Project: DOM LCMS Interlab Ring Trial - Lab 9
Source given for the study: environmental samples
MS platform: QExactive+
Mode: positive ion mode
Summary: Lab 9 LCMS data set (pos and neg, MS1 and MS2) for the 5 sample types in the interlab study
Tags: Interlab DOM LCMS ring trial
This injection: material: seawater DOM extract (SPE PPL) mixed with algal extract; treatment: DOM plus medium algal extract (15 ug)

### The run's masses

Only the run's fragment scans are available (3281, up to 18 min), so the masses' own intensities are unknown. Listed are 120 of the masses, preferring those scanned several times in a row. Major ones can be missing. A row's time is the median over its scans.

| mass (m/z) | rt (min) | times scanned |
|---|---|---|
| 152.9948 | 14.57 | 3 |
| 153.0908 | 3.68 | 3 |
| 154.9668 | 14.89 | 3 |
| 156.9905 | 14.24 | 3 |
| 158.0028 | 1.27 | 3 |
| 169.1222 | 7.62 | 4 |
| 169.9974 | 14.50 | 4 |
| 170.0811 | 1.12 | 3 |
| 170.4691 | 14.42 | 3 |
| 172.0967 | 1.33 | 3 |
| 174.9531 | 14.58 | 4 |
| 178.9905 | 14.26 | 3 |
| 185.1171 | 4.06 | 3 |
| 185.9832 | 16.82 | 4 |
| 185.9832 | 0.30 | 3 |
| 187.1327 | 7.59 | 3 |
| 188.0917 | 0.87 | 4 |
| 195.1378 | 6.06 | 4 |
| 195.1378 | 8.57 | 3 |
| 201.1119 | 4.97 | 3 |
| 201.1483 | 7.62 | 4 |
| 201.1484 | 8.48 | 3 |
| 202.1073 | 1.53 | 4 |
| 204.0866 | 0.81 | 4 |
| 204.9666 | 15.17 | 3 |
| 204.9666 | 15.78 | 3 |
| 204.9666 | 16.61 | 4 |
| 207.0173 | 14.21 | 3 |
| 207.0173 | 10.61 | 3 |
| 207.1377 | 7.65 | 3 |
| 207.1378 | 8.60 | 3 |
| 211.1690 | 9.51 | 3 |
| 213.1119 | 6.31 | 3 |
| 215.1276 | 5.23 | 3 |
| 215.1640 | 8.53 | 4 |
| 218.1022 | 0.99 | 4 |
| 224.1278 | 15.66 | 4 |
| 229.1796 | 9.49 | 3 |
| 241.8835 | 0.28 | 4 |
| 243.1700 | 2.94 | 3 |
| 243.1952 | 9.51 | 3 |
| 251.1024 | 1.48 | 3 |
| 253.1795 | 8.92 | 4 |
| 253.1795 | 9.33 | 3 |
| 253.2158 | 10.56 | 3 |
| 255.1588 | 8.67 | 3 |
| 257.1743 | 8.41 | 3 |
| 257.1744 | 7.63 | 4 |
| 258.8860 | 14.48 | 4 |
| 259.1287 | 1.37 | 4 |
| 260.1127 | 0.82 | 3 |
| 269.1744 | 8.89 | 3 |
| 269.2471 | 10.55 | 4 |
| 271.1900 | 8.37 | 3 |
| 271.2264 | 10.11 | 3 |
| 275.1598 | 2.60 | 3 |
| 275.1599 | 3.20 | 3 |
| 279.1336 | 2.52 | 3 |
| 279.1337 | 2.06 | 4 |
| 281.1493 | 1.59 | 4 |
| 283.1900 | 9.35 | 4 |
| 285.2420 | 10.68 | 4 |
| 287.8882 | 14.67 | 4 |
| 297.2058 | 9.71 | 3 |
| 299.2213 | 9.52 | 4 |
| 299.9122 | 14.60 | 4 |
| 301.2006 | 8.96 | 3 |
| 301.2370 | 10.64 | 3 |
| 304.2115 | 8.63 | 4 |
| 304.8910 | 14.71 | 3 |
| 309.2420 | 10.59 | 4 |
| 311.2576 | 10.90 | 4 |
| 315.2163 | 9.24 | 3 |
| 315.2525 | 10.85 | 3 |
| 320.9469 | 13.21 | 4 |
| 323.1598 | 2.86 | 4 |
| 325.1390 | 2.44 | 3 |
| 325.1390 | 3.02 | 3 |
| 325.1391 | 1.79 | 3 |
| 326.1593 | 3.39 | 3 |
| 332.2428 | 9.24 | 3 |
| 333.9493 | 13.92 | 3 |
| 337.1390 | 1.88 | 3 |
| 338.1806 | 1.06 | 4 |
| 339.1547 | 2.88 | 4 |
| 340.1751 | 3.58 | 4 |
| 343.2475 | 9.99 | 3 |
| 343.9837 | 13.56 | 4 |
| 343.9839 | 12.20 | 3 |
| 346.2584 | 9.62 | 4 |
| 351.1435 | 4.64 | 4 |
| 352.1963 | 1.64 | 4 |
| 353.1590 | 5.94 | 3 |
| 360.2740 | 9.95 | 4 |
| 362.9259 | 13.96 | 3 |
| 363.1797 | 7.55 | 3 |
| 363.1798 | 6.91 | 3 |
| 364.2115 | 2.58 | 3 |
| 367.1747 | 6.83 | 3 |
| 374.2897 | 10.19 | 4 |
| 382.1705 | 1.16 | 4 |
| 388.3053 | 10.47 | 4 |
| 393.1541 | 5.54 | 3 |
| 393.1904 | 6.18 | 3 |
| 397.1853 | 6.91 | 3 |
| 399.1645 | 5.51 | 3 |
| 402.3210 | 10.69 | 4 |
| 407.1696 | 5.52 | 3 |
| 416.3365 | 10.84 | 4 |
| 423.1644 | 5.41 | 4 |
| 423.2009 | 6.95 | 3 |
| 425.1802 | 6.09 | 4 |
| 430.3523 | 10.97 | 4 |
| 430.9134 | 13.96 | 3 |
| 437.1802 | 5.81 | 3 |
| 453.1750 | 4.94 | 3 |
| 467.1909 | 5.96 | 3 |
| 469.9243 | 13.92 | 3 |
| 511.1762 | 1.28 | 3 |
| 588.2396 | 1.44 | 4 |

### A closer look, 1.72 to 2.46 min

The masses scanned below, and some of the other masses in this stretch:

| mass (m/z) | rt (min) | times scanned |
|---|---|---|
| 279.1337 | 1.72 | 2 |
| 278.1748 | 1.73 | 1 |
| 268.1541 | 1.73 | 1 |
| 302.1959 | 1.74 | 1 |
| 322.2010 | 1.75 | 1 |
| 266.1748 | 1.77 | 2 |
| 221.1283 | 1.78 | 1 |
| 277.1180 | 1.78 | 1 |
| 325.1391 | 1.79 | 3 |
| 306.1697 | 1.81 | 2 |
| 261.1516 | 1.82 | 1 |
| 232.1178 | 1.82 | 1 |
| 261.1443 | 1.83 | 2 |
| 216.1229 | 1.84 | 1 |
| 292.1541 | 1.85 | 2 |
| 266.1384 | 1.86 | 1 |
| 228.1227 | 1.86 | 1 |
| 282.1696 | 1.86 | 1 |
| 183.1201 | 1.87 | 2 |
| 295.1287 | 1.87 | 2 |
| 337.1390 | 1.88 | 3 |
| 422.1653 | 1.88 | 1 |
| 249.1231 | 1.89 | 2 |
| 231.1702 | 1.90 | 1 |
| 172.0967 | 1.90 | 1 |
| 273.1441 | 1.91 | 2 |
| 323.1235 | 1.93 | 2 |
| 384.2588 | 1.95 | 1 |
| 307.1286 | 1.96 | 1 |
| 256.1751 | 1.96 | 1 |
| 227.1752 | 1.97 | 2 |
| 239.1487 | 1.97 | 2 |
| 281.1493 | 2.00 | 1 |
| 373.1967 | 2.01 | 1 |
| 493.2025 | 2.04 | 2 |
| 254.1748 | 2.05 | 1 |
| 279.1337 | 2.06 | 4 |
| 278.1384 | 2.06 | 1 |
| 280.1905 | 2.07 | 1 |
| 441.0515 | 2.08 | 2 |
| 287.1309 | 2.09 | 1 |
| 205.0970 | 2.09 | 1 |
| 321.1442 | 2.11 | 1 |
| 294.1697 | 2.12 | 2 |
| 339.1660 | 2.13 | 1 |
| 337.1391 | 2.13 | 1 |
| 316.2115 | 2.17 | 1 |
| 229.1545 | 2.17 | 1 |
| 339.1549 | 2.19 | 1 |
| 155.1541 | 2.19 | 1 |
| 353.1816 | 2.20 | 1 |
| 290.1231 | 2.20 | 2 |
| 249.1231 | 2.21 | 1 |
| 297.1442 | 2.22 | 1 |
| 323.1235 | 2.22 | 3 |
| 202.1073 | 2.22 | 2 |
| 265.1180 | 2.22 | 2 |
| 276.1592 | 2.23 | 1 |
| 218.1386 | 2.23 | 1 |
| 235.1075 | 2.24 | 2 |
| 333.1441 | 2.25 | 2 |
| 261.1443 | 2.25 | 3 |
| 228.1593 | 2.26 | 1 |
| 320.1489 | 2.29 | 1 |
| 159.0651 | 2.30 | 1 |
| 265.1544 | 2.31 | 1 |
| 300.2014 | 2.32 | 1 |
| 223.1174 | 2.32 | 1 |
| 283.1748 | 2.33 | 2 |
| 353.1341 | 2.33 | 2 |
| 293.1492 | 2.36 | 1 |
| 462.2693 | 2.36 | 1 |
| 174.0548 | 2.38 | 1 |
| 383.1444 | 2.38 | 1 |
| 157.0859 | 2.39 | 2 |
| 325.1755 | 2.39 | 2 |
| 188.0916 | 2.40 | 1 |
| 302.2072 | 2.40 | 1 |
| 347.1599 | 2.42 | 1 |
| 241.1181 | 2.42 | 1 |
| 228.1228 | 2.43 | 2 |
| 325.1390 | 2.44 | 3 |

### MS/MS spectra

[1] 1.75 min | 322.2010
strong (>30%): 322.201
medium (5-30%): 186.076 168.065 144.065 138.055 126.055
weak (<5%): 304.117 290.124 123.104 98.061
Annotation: Assigned ions: 186.076 C8H12NO4+, 168.065 C8H10NO3+, 138.055 C7H8NO2+. Composition C18H28NO4+; not identified further. (p = 0.99)

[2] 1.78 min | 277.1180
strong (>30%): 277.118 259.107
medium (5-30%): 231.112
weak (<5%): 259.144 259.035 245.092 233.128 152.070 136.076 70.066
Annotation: Fragment formulas: 259.107 C14H15N2O3+, 231.112 C13H15N2O2+. Composition C14H17N2O4+; not identified further. (p = 1.00)

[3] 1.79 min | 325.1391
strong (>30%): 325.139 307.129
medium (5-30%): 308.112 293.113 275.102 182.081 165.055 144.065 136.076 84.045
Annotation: Likely formula C15H20N2O6 ([M+H]+, ion C15H21N2O6+). (p = 0.96)

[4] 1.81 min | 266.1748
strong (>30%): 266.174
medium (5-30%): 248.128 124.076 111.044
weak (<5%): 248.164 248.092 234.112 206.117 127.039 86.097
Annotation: Composition C15H24NO3+; not identified further. (p = 0.99)

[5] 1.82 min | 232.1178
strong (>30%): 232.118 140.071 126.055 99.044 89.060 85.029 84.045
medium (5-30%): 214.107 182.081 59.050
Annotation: Composition C10H18NO5+; not identified further. (p = 0.99)

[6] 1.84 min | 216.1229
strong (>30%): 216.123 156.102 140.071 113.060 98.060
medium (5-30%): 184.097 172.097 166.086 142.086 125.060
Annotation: Composition C10H18NO4+; not identified further. (p = 1.00)

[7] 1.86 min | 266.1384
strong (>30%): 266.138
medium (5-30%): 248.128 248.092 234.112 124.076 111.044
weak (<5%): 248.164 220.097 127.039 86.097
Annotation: Fragment formulas: 248.128 C14H18NO3+, 234.112 C13H16NO3+, 124.076 C7H10NO+, 111.044 C6H7O2+. Composition C14H20NO4+; not identified further. (p = 0.99)

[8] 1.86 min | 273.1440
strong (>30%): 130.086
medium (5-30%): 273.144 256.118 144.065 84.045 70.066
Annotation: Likely formula C12H20N2O5 ([M+H]+, ion C12H21N2O5+). (p = 0.99). Likely class: Carboxylic acids and derivatives.
Possible structures for C12H20N2O5 [M+H]+ (probability):
  COC(=O)C(N)CCC(=O)N1CCCC1C(=O)OC (in silico): 0.17
  not listed: 0.83

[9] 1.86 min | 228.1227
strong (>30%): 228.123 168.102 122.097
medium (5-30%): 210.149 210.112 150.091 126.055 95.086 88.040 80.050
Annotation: Likely formula C11H17NO4 ([M+H]+, ion C11H18NO4+). (p = 0.71) Likely class: Carboxylic acids and derivatives.

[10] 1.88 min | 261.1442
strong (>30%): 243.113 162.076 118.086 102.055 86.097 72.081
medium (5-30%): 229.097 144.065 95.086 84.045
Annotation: Assigned ions: 162.076 C6H12NO4+, 118.086 C5H12NO2+, 102.055 C4H8NO2+, 72.081 C4H10N+. Likely formula C11H20N2O5 ([M+H]+, ion C11H21N2O5+). (p = 0.97) Likely class: Carboxylic acids and derivatives.

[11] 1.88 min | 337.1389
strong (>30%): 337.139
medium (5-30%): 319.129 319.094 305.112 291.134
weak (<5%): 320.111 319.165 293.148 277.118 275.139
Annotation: Fragment formulas: 319.129 C16H19N2O5+, 291.134 C15H19N2O4+, 277.118 C14H17N2O4+. Composition C16H21N2O6+; not identified further. (p = 0.99)

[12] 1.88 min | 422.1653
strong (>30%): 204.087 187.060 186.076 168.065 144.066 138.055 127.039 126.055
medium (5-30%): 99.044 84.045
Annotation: Fragments: 138.055 C7H8NO2+, 126.055 C6H8NO2+. Composition C17H28NO11+; not identified further. (p = 1.00) Likely class: Organooxygen compounds.

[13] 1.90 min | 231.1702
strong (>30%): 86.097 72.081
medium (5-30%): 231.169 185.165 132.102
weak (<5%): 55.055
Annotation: Putatively ValylIsoleucine (C11H22N2O3, [M+H]+): CCC(C)C(NC(=O)C(N)C(C)C)C(=O)O Isomers are not excluded. (Organic acids and derivatives > Carboxylic acids and derivatives)

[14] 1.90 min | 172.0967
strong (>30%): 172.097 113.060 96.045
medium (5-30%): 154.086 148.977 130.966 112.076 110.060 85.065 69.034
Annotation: Composition C8H14NO3+; not identified further. (p = 0.99)

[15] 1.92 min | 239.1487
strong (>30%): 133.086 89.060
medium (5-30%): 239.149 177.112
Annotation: Assigned product ions: 133.086 C6H13O3+, 89.060 C4H9O2+. Composition C10H23O6+; not identified further. (p = 1.00) Likely class: Organooxygen compounds.

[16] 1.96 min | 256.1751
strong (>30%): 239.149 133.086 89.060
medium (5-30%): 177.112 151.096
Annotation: C10H22O6, seen as [M+NH4]+; assigned to pentaethylene glycol, OCCOCCOCCOCCOCCO. (p = 0.91). Likely class: Organooxygen compounds.
Possible structures for C10H22O6 [M+NH4]+ (probability):
  pentaethylene glycol, OCCOCCOCCOCCOCCO: 0.91
  not listed: 0.09

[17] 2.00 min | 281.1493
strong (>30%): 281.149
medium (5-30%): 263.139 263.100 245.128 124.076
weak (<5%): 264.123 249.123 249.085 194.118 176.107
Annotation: Composition C14H21N2O4+; not identified further. (p = 0.95)

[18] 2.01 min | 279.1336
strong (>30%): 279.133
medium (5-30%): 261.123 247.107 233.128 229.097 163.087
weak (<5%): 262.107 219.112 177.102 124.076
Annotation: Composition C14H19N2O4+; not identified further. (p = 0.91)

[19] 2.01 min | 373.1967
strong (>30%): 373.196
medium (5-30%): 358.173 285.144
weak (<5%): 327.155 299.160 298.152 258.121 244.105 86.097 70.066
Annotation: Likely formula C17H28N2O7 ([M+H]+, ion C17H29N2O7+). (p = 0.94) Likely class: Carboxylic acids and derivatives.

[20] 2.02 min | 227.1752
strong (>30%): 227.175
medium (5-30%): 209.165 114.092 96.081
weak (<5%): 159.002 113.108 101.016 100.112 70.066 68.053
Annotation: Peaks explained: 209.165 C12H21N2O+, 96.081 C6H10N+. Composition C12H23N2O2+; not identified further. (p = 1.00)

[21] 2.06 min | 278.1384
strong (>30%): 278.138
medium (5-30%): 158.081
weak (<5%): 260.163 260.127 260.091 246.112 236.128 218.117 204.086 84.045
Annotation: Composition C15H20NO4+; not identified further. (p = 1.00)

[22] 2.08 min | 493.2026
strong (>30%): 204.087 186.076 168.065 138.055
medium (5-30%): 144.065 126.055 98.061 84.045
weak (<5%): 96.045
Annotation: Assigned ions: 204.087 C8H14NO5+, 186.076 C8H12NO4+, 168.065 C8H10NO3+, 144.065 C6H10NO3+, 138.055 C7H8NO2+, 126.055 C6H8NO2+. Likely formula C20H32N2O12 ([M+H]+, ion C20H33N2O12+). (p = 0.93)

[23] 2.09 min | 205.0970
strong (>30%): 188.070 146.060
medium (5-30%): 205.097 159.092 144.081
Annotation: [M+H]+, C11H12N2O2, NC(Cc1c[nH]c2ccccc12)C(=O)O, Tryptophan [level 2] Alternative with the same formula: O=C(O)CNCc1c[nH]c2ccccc12.

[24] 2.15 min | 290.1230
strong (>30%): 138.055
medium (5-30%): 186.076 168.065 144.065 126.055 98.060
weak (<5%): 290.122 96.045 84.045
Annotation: Fragments: 186.076 C8H12NO4+, 168.065 C8H10NO3+, 144.065 C6H10NO3+, 138.055 C7H8NO2+, 126.055 C6H8NO2+, 98.060 C5H8NO+. Composition C12H20NO7+; not identified further. (p = 1.00)

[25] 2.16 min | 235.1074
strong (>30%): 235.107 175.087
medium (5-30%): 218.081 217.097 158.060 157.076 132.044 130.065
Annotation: Assigned ions: 217.097 C12H13N2O2+, 175.087 C10H11N2O+, 158.060 C10H8NO+, 130.065 C9H8N+. Likely formula C12H14N2O3 ([M+H]+, ion C12H15N2O3+). (p = 0.93).
Possible structures for C12H14N2O3 [M+H]+ (probability):
  COC(=O)C(N)CC1C(=O)Nc2ccccc21 (in silico): 0.15
  COC(=O)CC1c2ccccc2NC(=O)C1N: 0.05
  COC(=O)C1CC2c3ccccc3NOC2N1: 0.05
  COC(=O)C1CC2(O)c3ccccc3NC2N1: 0.05
  not listed: 0.70

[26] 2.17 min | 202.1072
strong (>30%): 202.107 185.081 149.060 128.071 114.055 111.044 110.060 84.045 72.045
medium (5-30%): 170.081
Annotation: Composition C9H16NO4+; not identified further. (p = 0.97)

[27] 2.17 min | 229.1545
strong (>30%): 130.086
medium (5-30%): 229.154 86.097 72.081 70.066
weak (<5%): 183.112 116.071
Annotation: Likely formula C11H20N2O3 ([M+H]+, ion C11H21N2O3+). (p = 0.98) Likely class: Carboxylic acids and derivatives.

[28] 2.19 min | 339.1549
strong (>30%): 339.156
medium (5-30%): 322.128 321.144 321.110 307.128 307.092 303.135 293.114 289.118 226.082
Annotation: Assigned product ions: 321.144 C16H21N2O5+, 293.114 C14H17N2O5+. Tentative composition C16H23N2O6+. (p = 0.55).
Possible structures for C16H22N2O6 [M+H]+ (probability):
  Pyriferine b, C=C1CCC(OC)C(=O)C1=C(O)C1(C)NC(=O)CCC(N)C(=O)O1: 0.11
  not listed: 0.89

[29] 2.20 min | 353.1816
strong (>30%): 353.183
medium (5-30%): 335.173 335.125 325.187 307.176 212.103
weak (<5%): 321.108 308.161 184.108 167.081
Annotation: Assigned ions: 335.173 C16H23N4O4+, 325.187 C15H25N4O4+, 307.176 C15H23N4O3+, 212.103 C9H14N3O3+. Composition C16H25N4O5+; not identified further. (p = 1.00)

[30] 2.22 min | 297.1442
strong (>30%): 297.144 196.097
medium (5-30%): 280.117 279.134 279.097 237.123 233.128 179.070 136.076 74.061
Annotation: Likely formula C14H20N2O5 ([M+H]+, ion C14H21N2O5+). (p = 0.98) Likely class: Carboxylic acids and derivatives.

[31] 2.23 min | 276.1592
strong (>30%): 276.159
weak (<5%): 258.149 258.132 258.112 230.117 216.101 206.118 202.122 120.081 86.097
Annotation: Assigned ions: 258.149 C16H20NO2+, 206.118 C12H16NO2+, 120.081 C8H10N+. Composition C16H22NO3+; not identified further. (p = 0.99)

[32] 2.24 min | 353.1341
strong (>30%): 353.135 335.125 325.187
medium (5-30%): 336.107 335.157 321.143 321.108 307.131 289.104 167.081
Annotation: Fragments: 335.125 C16H19N2O6+, 321.108 C15H17N2O6+, 289.104 C11H17N2O7+, 167.081 C8H11N2O2+. Composition C16H21N2O7+; not identified further. (p = 0.92)

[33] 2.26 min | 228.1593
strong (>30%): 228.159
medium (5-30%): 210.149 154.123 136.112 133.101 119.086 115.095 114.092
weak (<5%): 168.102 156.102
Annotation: Likely formula C12H21NO3 ([M+H]+, ion C12H22NO3+). (p = 0.85)

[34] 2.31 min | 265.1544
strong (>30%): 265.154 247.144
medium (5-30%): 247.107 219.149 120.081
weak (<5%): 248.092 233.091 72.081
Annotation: Fragment formulas: 247.144 C14H19N2O2+, 120.081 C8H10N+. Likely formula C14H20N2O3 ([M+H]+, ion C14H21N2O3+). (p = 0.95)

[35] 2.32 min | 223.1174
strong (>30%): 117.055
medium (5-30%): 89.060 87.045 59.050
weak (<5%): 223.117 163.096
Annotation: Likely formula C9H18O6 ([M+H]+, ion C9H19O6+). (p = 1.00). Likely class: Carboxylic acids and derivatives.
Possible structures for C9H18O6 [M+H]+ (probability):
  methyl 2-[2-[2-(2-hydroxyethoxy)ethoxy]ethoxy]acetate, COC(=O)COCCOCCOCCO: 0.22
  2-[2-(2-hydroxyethoxy)ethoxy]ethyl 2-methoxyacetate, COCC(=O)OCCOCCOCCO: 0.12
  not listed: 0.66

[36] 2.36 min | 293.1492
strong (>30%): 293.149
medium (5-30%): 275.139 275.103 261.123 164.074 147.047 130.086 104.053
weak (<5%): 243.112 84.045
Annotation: Tentative composition C15H21N2O4+.

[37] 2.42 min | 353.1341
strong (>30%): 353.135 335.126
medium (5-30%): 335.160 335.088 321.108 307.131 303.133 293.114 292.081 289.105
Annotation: Tentative composition C16H21N2O7+. A better scan would help confirm this. (p = 0.84)

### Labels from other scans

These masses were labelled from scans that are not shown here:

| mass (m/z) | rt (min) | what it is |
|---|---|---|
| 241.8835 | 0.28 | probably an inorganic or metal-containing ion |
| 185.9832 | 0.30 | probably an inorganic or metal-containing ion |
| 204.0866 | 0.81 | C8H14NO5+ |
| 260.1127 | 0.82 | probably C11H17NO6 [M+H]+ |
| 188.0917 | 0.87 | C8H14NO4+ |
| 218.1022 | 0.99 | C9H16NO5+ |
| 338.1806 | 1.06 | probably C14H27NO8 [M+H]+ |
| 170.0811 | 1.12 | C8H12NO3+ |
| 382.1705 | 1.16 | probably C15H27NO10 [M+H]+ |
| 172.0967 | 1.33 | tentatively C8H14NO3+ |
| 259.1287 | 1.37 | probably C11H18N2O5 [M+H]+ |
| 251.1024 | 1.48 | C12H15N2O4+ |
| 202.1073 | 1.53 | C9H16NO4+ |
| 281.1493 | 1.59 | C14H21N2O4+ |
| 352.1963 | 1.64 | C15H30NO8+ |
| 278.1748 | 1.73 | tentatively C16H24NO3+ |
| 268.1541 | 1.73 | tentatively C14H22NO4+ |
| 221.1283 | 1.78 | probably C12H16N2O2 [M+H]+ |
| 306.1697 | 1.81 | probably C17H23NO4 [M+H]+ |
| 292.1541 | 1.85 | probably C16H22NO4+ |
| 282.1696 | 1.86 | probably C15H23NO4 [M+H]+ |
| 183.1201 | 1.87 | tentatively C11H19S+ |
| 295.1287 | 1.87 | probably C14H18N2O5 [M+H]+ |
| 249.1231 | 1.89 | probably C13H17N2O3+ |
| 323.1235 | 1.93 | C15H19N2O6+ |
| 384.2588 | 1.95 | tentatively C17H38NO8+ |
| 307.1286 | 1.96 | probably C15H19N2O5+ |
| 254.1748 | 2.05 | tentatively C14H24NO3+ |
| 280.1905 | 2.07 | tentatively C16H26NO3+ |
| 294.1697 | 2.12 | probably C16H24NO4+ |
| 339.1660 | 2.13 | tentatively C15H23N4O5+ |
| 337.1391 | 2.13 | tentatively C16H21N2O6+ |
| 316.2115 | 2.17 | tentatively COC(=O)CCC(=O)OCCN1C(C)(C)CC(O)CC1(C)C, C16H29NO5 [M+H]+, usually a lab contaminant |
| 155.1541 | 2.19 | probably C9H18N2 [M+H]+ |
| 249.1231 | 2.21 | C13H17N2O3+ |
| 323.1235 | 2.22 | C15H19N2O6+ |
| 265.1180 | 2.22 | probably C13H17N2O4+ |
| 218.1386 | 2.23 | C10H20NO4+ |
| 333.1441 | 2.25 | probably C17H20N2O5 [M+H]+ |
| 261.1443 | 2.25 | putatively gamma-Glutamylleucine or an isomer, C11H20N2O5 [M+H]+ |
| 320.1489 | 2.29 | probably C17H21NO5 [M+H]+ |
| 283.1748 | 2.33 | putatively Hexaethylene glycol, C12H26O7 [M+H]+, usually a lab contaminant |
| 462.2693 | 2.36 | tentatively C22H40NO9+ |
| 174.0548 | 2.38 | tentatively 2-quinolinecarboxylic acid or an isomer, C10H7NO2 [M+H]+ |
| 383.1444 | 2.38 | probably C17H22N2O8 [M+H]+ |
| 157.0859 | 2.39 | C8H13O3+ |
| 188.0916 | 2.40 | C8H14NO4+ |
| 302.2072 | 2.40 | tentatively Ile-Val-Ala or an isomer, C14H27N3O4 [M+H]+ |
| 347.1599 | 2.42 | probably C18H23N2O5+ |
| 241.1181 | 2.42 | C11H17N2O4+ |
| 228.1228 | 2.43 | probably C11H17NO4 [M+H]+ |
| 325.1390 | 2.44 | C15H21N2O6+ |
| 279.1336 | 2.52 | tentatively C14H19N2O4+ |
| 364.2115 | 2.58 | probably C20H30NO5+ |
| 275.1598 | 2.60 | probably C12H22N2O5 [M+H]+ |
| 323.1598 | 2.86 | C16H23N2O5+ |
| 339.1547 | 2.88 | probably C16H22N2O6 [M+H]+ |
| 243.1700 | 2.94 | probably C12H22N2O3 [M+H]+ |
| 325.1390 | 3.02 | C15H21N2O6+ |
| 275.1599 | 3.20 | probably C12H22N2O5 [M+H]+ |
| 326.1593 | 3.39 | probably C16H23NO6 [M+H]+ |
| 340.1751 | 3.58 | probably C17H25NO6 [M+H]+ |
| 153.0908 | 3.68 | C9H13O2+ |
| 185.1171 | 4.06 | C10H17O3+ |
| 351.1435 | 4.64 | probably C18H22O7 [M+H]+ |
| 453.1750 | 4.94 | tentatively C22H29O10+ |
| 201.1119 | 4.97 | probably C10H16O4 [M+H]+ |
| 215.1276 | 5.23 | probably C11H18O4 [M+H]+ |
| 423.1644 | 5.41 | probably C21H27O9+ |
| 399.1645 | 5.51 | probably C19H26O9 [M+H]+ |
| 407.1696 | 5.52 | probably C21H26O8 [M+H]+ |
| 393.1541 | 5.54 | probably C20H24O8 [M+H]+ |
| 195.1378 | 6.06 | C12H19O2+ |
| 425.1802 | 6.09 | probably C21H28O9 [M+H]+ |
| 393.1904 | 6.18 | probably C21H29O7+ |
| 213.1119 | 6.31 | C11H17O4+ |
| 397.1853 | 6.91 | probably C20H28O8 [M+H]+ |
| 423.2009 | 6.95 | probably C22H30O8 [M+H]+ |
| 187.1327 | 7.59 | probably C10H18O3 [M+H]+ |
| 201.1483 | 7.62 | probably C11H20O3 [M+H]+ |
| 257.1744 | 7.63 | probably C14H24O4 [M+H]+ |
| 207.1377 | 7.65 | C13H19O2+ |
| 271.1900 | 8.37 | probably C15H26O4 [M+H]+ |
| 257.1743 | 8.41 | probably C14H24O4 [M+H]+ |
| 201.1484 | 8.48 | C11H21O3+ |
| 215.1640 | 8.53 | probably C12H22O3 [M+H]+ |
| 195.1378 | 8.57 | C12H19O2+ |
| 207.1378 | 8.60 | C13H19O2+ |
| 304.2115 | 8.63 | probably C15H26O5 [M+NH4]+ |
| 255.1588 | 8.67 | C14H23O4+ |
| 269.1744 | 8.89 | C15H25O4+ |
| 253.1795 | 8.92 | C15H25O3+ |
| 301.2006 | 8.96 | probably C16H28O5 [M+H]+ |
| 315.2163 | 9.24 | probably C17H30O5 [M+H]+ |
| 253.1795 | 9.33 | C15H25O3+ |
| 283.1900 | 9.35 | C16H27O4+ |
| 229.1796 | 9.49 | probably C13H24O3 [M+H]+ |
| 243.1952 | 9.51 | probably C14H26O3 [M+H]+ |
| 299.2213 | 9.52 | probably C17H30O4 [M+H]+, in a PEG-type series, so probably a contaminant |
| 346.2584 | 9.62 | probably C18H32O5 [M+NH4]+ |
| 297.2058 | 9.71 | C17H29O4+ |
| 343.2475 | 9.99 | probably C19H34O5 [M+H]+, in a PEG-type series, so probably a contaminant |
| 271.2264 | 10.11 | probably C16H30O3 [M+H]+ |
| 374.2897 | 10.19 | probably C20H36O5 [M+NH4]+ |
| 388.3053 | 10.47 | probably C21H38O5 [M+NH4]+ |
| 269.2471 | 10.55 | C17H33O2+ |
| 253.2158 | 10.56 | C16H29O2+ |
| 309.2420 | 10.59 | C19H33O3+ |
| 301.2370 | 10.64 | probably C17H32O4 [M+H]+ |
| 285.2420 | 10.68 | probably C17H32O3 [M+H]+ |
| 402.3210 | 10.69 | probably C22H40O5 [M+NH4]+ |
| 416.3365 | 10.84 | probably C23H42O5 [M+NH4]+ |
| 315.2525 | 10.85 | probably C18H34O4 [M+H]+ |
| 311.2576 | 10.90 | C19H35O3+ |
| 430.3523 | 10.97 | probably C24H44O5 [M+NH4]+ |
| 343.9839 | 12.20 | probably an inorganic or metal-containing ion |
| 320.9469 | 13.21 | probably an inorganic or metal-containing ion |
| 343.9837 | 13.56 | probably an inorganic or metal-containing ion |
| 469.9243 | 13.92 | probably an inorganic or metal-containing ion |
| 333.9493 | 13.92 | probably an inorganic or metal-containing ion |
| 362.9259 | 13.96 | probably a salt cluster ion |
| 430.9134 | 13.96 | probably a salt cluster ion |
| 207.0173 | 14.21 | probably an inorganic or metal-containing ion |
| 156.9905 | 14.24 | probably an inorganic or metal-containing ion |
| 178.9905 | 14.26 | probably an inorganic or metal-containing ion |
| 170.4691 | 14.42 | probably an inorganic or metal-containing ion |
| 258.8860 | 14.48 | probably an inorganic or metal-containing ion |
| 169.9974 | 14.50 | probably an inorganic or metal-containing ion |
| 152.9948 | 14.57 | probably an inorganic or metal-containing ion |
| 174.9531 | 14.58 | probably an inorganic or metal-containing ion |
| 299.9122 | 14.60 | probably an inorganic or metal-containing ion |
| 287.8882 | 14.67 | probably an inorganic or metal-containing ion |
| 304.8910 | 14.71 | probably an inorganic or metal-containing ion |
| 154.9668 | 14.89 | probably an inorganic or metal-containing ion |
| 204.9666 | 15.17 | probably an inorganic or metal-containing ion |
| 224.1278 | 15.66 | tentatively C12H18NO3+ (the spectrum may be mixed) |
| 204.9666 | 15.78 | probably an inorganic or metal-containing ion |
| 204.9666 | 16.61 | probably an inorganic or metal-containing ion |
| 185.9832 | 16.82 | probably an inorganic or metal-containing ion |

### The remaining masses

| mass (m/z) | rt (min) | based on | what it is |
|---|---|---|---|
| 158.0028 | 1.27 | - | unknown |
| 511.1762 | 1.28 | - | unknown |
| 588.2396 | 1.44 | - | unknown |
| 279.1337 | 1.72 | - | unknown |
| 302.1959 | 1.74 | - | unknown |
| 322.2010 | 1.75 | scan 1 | C18H28NO4+ |
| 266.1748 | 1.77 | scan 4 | C15H24NO3+ |
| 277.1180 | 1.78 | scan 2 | C14H17N2O4+ |
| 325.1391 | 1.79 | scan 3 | probably C15H20N2O6 [M+H]+ |
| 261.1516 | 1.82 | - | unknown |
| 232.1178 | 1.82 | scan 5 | C10H18NO5+ |
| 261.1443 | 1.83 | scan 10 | probably C11H20N2O5 [M+H]+ |
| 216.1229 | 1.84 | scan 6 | C10H18NO4+ |
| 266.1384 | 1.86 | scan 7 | C14H20NO4+ |
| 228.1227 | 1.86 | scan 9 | probably C11H17NO4 [M+H]+ |
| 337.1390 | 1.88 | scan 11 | C16H21N2O6+ |
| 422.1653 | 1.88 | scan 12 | C17H28NO11+ |
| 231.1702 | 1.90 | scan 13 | putatively ValylIsoleucine or an isomer, C11H22N2O3 [M+H]+ |
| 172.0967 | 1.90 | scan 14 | C8H14NO3+ |
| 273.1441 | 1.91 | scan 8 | probably C12H20N2O5 [M+H]+ |
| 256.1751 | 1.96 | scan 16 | pentaethylene glycol, C10H22O6 [M+NH4]+, usually a lab contaminant |
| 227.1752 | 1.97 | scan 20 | C12H23N2O2+ |
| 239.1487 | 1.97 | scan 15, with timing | probably [M+H]+ of the molecule that gives 256.1751 (pentaethylene glycol), usually a lab contaminant |
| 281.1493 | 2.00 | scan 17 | C14H21N2O4+ |
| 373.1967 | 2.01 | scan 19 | probably C17H28N2O7 [M+H]+ |
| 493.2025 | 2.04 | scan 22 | probably C20H32N2O12 [M+H]+ |
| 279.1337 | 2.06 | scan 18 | C14H19N2O4+ |
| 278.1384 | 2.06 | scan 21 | C15H20NO4+ |
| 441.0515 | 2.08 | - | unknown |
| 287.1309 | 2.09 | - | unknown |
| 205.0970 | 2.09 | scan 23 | putatively Tryptophan or an isomer, C11H12N2O2 [M+H]+ |
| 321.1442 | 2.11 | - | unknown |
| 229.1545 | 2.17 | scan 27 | probably C11H20N2O3 [M+H]+ |
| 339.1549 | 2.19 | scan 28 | tentatively C16H23N2O6+ |
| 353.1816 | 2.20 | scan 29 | C16H25N4O5+ |
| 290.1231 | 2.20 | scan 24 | C12H20NO7+ |
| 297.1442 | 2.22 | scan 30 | probably C14H20N2O5 [M+H]+ |
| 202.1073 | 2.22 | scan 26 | C9H16NO4+ |
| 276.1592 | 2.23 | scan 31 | C16H22NO3+ |
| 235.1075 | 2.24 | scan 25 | probably C12H14N2O3 [M+H]+ |
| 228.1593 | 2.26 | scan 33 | probably C12H21NO3 [M+H]+ |
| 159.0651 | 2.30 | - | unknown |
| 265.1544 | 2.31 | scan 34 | probably C14H20N2O3 [M+H]+ |
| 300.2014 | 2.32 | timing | probably [M+NH4]+ of the molecule that gives 283.1748 (putatively Hexaethylene glycol), usually a lab contaminant |
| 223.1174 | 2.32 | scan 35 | probably C9H18O6 [M+H]+ |
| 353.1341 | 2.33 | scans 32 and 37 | C16H21N2O7+ |
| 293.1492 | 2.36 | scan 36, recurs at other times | tentatively C15H21N2O4+ (perhaps background, or a peak's tail) |
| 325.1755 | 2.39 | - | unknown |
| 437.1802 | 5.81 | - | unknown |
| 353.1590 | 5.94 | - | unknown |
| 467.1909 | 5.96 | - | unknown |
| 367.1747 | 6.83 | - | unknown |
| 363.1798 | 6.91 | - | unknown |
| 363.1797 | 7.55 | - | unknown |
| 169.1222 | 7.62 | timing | probably [M+H-H2O]+ of the molecule that gives 187.1327 (C10H18O3) |
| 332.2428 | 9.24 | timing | probably [M+NH4]+ of the molecule that gives 315.2163 (C17H30O5) |
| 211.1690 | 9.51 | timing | probably [M+H-H2O]+ of the molecule that gives 229.1796 (C13H24O3) |
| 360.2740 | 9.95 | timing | probably [M+NH4]+ of the molecule that gives 343.2475 (C19H34O5), in a PEG-type series, so probably a contaminant |
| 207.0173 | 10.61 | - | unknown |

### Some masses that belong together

- At 1.96 min, 2 masses probably come from one molecule, pentaethylene glycol (C10H22O6), usually a lab contaminant: 256.1751 [M+NH4]+ and 239.1487 [M+H]+.
- At 2.33 min, 2 masses probably come from one molecule, putatively Hexaethylene glycol (C12H26O7), usually a lab contaminant: 283.1748 [M+H]+ and 300.2014 [M+NH4]+.
- At 7.59 min, 2 masses probably come from one molecule, C10H18O3: 187.1327 [M+H]+ and 169.1222 [M+H-H2O]+.
- At 9.24 min, 2 masses probably come from one molecule, C17H30O5: 315.2163 [M+H]+ and 332.2428 [M+NH4]+.
- At 9.49 min, 2 masses probably come from one molecule, C13H24O3: 229.1796 [M+H]+ and 211.1690 [M+H-H2O]+.
- At 9.99 min, 2 masses probably come from one molecule, C19H34O5, in a PEG-type series, so probably a contaminant: 343.2475 [M+H]+ and 360.2740 [M+NH4]+.